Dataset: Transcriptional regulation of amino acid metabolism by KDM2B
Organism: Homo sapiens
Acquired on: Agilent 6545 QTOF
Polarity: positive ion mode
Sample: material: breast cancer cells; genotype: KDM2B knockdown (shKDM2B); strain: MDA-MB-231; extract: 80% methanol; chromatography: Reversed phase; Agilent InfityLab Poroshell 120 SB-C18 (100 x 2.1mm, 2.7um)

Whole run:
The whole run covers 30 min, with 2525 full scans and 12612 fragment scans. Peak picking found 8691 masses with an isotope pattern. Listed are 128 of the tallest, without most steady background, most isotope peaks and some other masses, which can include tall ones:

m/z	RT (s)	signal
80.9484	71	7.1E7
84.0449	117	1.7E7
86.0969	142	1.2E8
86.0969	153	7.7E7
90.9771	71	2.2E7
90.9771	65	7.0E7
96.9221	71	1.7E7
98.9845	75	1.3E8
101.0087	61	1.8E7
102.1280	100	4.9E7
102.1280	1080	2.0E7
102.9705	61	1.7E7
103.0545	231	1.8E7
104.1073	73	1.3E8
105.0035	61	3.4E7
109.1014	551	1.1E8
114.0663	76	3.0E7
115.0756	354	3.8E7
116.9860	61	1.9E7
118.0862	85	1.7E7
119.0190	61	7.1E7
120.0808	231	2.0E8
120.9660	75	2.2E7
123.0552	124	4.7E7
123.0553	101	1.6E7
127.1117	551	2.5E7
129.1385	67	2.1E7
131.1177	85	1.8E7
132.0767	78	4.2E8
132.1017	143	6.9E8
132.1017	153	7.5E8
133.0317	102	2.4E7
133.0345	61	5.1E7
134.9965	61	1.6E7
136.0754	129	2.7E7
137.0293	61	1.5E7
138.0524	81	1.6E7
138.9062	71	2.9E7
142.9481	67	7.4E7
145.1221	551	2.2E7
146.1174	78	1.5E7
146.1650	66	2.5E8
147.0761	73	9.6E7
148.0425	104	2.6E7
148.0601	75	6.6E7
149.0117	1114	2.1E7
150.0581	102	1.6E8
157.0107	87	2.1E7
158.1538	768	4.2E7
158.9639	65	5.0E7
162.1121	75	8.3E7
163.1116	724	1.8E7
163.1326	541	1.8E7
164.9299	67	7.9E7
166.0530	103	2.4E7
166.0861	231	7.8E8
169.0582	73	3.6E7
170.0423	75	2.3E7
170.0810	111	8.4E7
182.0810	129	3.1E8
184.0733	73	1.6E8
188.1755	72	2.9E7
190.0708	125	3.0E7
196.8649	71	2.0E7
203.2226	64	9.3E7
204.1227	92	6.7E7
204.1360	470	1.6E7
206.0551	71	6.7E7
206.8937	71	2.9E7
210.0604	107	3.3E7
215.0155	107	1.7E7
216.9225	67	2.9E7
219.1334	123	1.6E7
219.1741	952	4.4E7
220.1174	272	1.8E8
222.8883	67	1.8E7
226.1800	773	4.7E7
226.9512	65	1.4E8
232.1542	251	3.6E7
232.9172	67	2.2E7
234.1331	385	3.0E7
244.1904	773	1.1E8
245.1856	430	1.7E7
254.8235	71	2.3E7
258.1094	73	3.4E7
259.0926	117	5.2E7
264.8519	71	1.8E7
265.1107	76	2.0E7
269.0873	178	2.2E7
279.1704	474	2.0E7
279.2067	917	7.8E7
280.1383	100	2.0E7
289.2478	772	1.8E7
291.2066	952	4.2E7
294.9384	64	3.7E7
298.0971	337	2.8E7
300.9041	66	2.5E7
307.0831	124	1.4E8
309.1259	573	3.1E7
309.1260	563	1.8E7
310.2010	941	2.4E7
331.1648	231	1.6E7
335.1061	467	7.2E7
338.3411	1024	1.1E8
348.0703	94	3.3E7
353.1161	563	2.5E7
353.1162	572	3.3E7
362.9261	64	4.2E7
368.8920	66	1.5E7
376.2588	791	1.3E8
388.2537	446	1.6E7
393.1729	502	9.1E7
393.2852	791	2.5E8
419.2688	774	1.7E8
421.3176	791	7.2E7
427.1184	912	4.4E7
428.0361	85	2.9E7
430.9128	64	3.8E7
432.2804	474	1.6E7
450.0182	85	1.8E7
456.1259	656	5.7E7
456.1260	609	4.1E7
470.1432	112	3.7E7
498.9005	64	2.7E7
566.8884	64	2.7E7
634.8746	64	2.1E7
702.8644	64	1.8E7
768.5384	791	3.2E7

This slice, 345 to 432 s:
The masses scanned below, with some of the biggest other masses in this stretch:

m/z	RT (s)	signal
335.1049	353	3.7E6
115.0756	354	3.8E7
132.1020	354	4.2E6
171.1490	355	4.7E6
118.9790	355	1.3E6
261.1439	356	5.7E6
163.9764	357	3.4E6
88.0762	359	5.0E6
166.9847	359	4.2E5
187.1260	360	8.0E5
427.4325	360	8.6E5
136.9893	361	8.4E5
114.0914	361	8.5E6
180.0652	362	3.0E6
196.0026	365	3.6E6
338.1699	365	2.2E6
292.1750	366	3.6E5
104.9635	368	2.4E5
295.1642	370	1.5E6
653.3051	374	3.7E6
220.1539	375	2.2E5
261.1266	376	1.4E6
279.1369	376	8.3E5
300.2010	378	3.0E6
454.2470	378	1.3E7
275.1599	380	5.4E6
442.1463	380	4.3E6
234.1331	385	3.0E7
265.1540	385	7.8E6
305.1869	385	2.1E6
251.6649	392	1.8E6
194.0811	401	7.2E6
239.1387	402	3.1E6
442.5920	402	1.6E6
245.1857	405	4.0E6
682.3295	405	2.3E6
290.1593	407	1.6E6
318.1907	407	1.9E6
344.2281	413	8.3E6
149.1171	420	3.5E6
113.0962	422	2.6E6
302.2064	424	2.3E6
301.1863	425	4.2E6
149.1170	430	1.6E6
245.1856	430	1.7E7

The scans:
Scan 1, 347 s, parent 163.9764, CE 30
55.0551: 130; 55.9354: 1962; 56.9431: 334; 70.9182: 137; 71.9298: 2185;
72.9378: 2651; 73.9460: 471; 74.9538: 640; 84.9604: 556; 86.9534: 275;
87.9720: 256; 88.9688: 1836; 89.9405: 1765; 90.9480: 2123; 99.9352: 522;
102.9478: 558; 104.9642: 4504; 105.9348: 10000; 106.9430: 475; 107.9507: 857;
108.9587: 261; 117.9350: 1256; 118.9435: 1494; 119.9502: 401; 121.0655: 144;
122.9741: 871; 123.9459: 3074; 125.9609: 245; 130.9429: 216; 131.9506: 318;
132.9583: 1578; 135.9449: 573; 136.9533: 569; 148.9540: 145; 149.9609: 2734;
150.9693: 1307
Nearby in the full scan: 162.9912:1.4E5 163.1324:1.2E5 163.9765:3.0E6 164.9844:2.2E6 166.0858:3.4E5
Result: Reads as inorganic or metal-containing ion. Confidence 0.80.

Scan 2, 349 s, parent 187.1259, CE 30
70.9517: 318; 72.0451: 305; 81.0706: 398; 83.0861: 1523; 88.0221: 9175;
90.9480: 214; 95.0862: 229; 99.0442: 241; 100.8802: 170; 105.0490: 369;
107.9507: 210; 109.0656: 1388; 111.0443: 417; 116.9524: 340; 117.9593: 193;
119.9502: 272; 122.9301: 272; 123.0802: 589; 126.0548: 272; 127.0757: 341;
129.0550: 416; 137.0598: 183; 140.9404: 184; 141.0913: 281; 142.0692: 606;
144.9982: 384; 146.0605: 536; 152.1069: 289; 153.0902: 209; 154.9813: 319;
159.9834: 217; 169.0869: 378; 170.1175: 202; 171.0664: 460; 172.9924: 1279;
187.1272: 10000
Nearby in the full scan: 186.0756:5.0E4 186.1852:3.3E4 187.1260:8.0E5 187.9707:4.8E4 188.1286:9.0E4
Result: Likely formula C9H18N2S ([M+H]+, ion C9H19N2S+). Confidence 0.72.
Possible structures for C9H18N2S [M+H]+ (probability): 3-cyclohexyl-1,1-dimethylthiourea, CN(C)C(=S)NC1CCCCC1: 45%; other: 55%

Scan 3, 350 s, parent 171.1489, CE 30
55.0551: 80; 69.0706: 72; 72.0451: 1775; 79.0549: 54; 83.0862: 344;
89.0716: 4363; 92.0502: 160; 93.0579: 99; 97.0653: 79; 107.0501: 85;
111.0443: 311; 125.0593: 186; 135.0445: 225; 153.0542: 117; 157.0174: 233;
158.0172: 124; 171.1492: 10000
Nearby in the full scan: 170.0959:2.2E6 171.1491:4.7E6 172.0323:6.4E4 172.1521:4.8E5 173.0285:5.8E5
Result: Assigned product ions: 89.0716 C3H9N2O+, 83.0862 C6H11+, 72.0451 C3H6NO+. [M+H]+ of C9H18N2O; best candidate, uncertain: 3-Cyclohexyl-1,1-dimethylurea, CN(C)C(=O)NC1CCCCC1. Confidence 0.55.
Possible structures for C9H18N2O [M+H]+ (probability): 3-Cyclohexyl-1,1-dimethylurea, CN(C)C(=O)NC1CCCCC1: 55%; other: 45%

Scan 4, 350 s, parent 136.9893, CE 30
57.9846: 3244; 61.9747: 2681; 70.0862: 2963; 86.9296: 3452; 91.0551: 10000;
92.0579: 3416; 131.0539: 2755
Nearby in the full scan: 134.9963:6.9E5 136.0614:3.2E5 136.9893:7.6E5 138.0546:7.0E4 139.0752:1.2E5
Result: Reads as inorganic or metal-containing ion. This scan alone may not settle the call. Confidence 0.78.

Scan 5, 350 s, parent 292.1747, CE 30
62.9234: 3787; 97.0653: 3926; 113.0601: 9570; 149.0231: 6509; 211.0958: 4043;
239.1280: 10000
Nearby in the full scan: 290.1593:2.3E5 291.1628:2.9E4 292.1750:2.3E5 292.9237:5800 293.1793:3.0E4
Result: Likely formula C13H22O6 ([M+NH4]+, ion C13H26NO6+). Confidence 0.71.

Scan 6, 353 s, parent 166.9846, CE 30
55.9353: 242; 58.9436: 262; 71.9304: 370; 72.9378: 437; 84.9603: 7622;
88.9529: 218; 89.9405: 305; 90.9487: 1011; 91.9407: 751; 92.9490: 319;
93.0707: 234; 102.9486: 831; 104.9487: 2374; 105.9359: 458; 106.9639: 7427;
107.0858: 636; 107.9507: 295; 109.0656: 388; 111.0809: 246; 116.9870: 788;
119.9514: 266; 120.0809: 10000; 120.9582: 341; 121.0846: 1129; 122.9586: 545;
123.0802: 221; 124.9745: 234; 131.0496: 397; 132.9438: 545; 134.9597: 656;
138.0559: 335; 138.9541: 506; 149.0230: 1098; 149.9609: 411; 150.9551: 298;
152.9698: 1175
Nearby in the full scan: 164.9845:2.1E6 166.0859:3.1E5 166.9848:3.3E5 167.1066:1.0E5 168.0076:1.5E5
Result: Reads as inorganic or metal-containing ion. Confidence 0.80.

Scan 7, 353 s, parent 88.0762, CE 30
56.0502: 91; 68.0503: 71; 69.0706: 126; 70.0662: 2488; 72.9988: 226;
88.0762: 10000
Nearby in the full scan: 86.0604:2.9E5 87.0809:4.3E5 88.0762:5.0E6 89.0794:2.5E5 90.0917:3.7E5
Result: Losses from the precursor: H2O to 70.0662. Composition C4H10NO+; not identified further. Confidence 0.92.
Possible structures (probability): Diethanolamine, OCCNCCO as [M+H-H2O]+: 28%; 1,2-dimethylaziridin-2-ol, CN1CC1(C)O as [M+H]+: 5%; 2-(1-Aziridinyl)ethanol, OCCN1CC1 as [M+H]+: 4%; other: 63%

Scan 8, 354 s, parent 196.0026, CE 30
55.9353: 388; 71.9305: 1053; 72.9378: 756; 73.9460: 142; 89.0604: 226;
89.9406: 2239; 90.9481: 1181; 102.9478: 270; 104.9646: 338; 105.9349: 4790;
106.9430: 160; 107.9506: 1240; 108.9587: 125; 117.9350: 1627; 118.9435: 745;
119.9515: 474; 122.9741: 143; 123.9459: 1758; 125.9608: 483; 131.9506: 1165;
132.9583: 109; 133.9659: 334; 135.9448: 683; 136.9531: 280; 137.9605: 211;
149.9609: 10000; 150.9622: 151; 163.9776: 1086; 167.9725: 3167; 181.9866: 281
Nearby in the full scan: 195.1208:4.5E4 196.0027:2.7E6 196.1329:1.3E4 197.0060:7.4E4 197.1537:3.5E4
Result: Reads as inorganic or metal-containing ion. Confidence 0.80.

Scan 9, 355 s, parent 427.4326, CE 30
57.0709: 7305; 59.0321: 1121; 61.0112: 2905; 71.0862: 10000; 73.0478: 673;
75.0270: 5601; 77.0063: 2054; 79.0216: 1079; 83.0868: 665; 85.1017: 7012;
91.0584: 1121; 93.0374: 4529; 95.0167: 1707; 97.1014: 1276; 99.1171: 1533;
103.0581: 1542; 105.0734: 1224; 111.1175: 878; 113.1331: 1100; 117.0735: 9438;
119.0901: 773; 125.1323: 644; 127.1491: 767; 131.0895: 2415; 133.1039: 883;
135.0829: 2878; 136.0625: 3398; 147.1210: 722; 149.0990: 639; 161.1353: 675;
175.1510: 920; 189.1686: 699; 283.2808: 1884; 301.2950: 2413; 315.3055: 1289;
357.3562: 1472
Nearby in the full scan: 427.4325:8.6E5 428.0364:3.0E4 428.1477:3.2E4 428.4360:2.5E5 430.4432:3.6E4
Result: By mass alone: 136.0625 C5H6N5+, 99.1171 C7H15+, 97.1014 C7H13+, 85.1017 C6H13+, 71.0862 C5H11+. Possible markers: 136.0625 (protonated adenine). No confident formula. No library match.

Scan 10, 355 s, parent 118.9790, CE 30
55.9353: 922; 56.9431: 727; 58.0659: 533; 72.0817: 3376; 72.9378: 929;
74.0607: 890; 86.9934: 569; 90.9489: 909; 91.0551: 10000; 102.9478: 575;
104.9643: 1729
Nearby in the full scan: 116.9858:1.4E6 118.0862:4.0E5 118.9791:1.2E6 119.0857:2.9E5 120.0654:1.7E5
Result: Reads as inorganic or metal-containing ion. This scan alone may not settle the call. Confidence 0.78.

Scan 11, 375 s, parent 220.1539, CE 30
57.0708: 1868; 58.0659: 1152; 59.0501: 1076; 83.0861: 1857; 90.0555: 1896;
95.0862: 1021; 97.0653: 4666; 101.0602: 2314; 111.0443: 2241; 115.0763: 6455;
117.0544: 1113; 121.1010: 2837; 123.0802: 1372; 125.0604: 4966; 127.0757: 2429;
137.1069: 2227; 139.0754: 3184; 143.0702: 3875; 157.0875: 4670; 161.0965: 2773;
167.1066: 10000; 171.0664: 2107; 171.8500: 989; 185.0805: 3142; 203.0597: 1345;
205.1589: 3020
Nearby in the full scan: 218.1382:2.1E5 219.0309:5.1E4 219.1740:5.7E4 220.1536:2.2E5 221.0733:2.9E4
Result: Likely formula C10H18O4 ([M+NH4]+, ion C10H22NO4+). Confidence 0.96.

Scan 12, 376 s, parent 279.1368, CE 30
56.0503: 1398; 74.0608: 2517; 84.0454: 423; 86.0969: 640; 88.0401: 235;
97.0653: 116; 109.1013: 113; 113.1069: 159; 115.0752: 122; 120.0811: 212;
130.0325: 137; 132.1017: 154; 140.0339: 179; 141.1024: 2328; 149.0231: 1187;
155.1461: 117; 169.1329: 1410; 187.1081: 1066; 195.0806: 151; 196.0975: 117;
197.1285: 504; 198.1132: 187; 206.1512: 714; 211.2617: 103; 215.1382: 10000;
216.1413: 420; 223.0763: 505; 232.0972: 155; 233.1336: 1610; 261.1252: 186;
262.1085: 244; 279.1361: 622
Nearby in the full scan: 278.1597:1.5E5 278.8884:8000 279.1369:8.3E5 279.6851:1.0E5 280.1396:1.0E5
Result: Losses from the precursor: CH2O2 to 233.1336. Likely formula C11H22N2O4S ([M+H]+, ion C11H23N2O4S+).

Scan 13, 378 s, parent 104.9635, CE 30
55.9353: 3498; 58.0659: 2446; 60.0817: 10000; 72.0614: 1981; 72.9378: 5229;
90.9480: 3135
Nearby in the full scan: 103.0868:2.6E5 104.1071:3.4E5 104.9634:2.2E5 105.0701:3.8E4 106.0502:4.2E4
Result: Probably not a sample metabolite as such: iron adduct ion, FeCH5O2+. Confidence 0.97.

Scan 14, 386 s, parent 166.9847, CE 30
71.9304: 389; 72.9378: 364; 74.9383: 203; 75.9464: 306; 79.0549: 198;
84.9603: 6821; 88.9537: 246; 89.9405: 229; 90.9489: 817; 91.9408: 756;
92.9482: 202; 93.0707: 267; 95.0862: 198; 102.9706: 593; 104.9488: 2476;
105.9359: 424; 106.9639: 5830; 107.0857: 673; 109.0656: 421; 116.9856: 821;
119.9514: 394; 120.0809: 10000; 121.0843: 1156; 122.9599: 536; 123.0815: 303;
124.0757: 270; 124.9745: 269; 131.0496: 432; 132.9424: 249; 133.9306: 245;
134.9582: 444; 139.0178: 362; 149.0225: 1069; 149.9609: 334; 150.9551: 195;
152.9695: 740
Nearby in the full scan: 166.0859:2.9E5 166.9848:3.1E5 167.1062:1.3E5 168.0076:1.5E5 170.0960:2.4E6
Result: Reads as inorganic or metal-containing ion. Confidence 0.80.

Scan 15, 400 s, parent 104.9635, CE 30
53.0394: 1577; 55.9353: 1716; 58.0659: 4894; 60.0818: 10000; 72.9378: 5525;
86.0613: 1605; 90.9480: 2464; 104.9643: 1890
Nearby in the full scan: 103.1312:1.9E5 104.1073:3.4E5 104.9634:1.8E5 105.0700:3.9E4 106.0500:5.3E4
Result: Probably not a sample metabolite as such: iron adduct ion, FeCH5O2+. Confidence 0.97.

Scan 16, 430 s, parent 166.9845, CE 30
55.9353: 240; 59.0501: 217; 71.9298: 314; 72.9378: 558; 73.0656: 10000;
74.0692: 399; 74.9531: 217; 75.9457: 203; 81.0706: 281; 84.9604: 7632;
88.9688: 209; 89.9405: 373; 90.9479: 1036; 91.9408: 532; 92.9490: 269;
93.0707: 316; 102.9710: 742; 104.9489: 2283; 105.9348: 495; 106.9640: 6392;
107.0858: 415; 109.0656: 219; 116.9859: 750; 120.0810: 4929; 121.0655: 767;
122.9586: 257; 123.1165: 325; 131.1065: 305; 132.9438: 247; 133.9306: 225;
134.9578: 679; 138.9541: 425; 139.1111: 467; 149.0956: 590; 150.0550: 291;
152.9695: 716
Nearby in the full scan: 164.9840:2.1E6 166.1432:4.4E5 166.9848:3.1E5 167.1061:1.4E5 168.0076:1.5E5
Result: Reads as inorganic or metal-containing ion. Confidence 0.80.

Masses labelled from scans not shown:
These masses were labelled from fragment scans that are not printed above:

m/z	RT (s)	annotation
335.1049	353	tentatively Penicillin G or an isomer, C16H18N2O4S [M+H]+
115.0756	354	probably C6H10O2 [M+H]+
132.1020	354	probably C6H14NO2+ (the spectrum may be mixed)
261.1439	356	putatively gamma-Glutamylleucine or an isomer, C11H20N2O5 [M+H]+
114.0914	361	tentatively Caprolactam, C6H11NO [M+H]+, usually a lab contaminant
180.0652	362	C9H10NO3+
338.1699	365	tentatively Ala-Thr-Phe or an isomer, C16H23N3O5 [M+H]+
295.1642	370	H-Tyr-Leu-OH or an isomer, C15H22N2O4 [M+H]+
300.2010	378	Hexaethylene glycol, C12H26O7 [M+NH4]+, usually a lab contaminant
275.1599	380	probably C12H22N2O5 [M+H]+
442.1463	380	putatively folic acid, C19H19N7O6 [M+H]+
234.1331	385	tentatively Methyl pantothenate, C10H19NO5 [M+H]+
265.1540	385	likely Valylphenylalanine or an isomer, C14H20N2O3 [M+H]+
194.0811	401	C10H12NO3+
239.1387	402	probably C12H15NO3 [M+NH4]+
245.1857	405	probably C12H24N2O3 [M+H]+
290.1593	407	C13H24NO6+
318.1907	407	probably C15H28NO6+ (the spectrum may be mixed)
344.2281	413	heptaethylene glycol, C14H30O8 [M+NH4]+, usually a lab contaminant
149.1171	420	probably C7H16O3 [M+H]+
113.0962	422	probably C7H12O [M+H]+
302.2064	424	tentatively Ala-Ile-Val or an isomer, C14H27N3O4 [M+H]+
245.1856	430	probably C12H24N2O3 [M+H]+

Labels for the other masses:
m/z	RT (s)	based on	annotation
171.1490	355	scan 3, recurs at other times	tentatively 3-Cyclohexyl-1,1-dimethylurea, C9H18N2O [M+H]+ (perhaps background, or a peak's tail)
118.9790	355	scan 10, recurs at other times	probably an inorganic or metal-containing ion (perhaps background, or a peak's tail)
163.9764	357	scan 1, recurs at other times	probably an inorganic or metal-containing ion (perhaps background, or a peak's tail)
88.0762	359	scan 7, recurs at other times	C4H10NO+ (perhaps background, or a peak's tail)
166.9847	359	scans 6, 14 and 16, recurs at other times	probably an inorganic or metal-containing ion (perhaps background, or a peak's tail)
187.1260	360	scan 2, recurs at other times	probably C9H18N2S [M+H]+ (perhaps background, or a peak's tail)
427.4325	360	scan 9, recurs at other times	unassigned (perhaps background, or a peak's tail)
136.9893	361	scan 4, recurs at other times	probably an inorganic or metal-containing ion (perhaps background, or a peak's tail)
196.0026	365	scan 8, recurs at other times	probably an inorganic or metal-containing ion (perhaps background, or a peak's tail)
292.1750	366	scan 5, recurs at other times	probably C13H22O6 [M+NH4]+ (perhaps background, or a peak's tail)
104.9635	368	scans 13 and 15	probably an iron adduct ion
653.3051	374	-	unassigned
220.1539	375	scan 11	probably C10H18O4 [M+NH4]+
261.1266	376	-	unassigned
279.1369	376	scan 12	probably C11H22N2O4S [M+H]+
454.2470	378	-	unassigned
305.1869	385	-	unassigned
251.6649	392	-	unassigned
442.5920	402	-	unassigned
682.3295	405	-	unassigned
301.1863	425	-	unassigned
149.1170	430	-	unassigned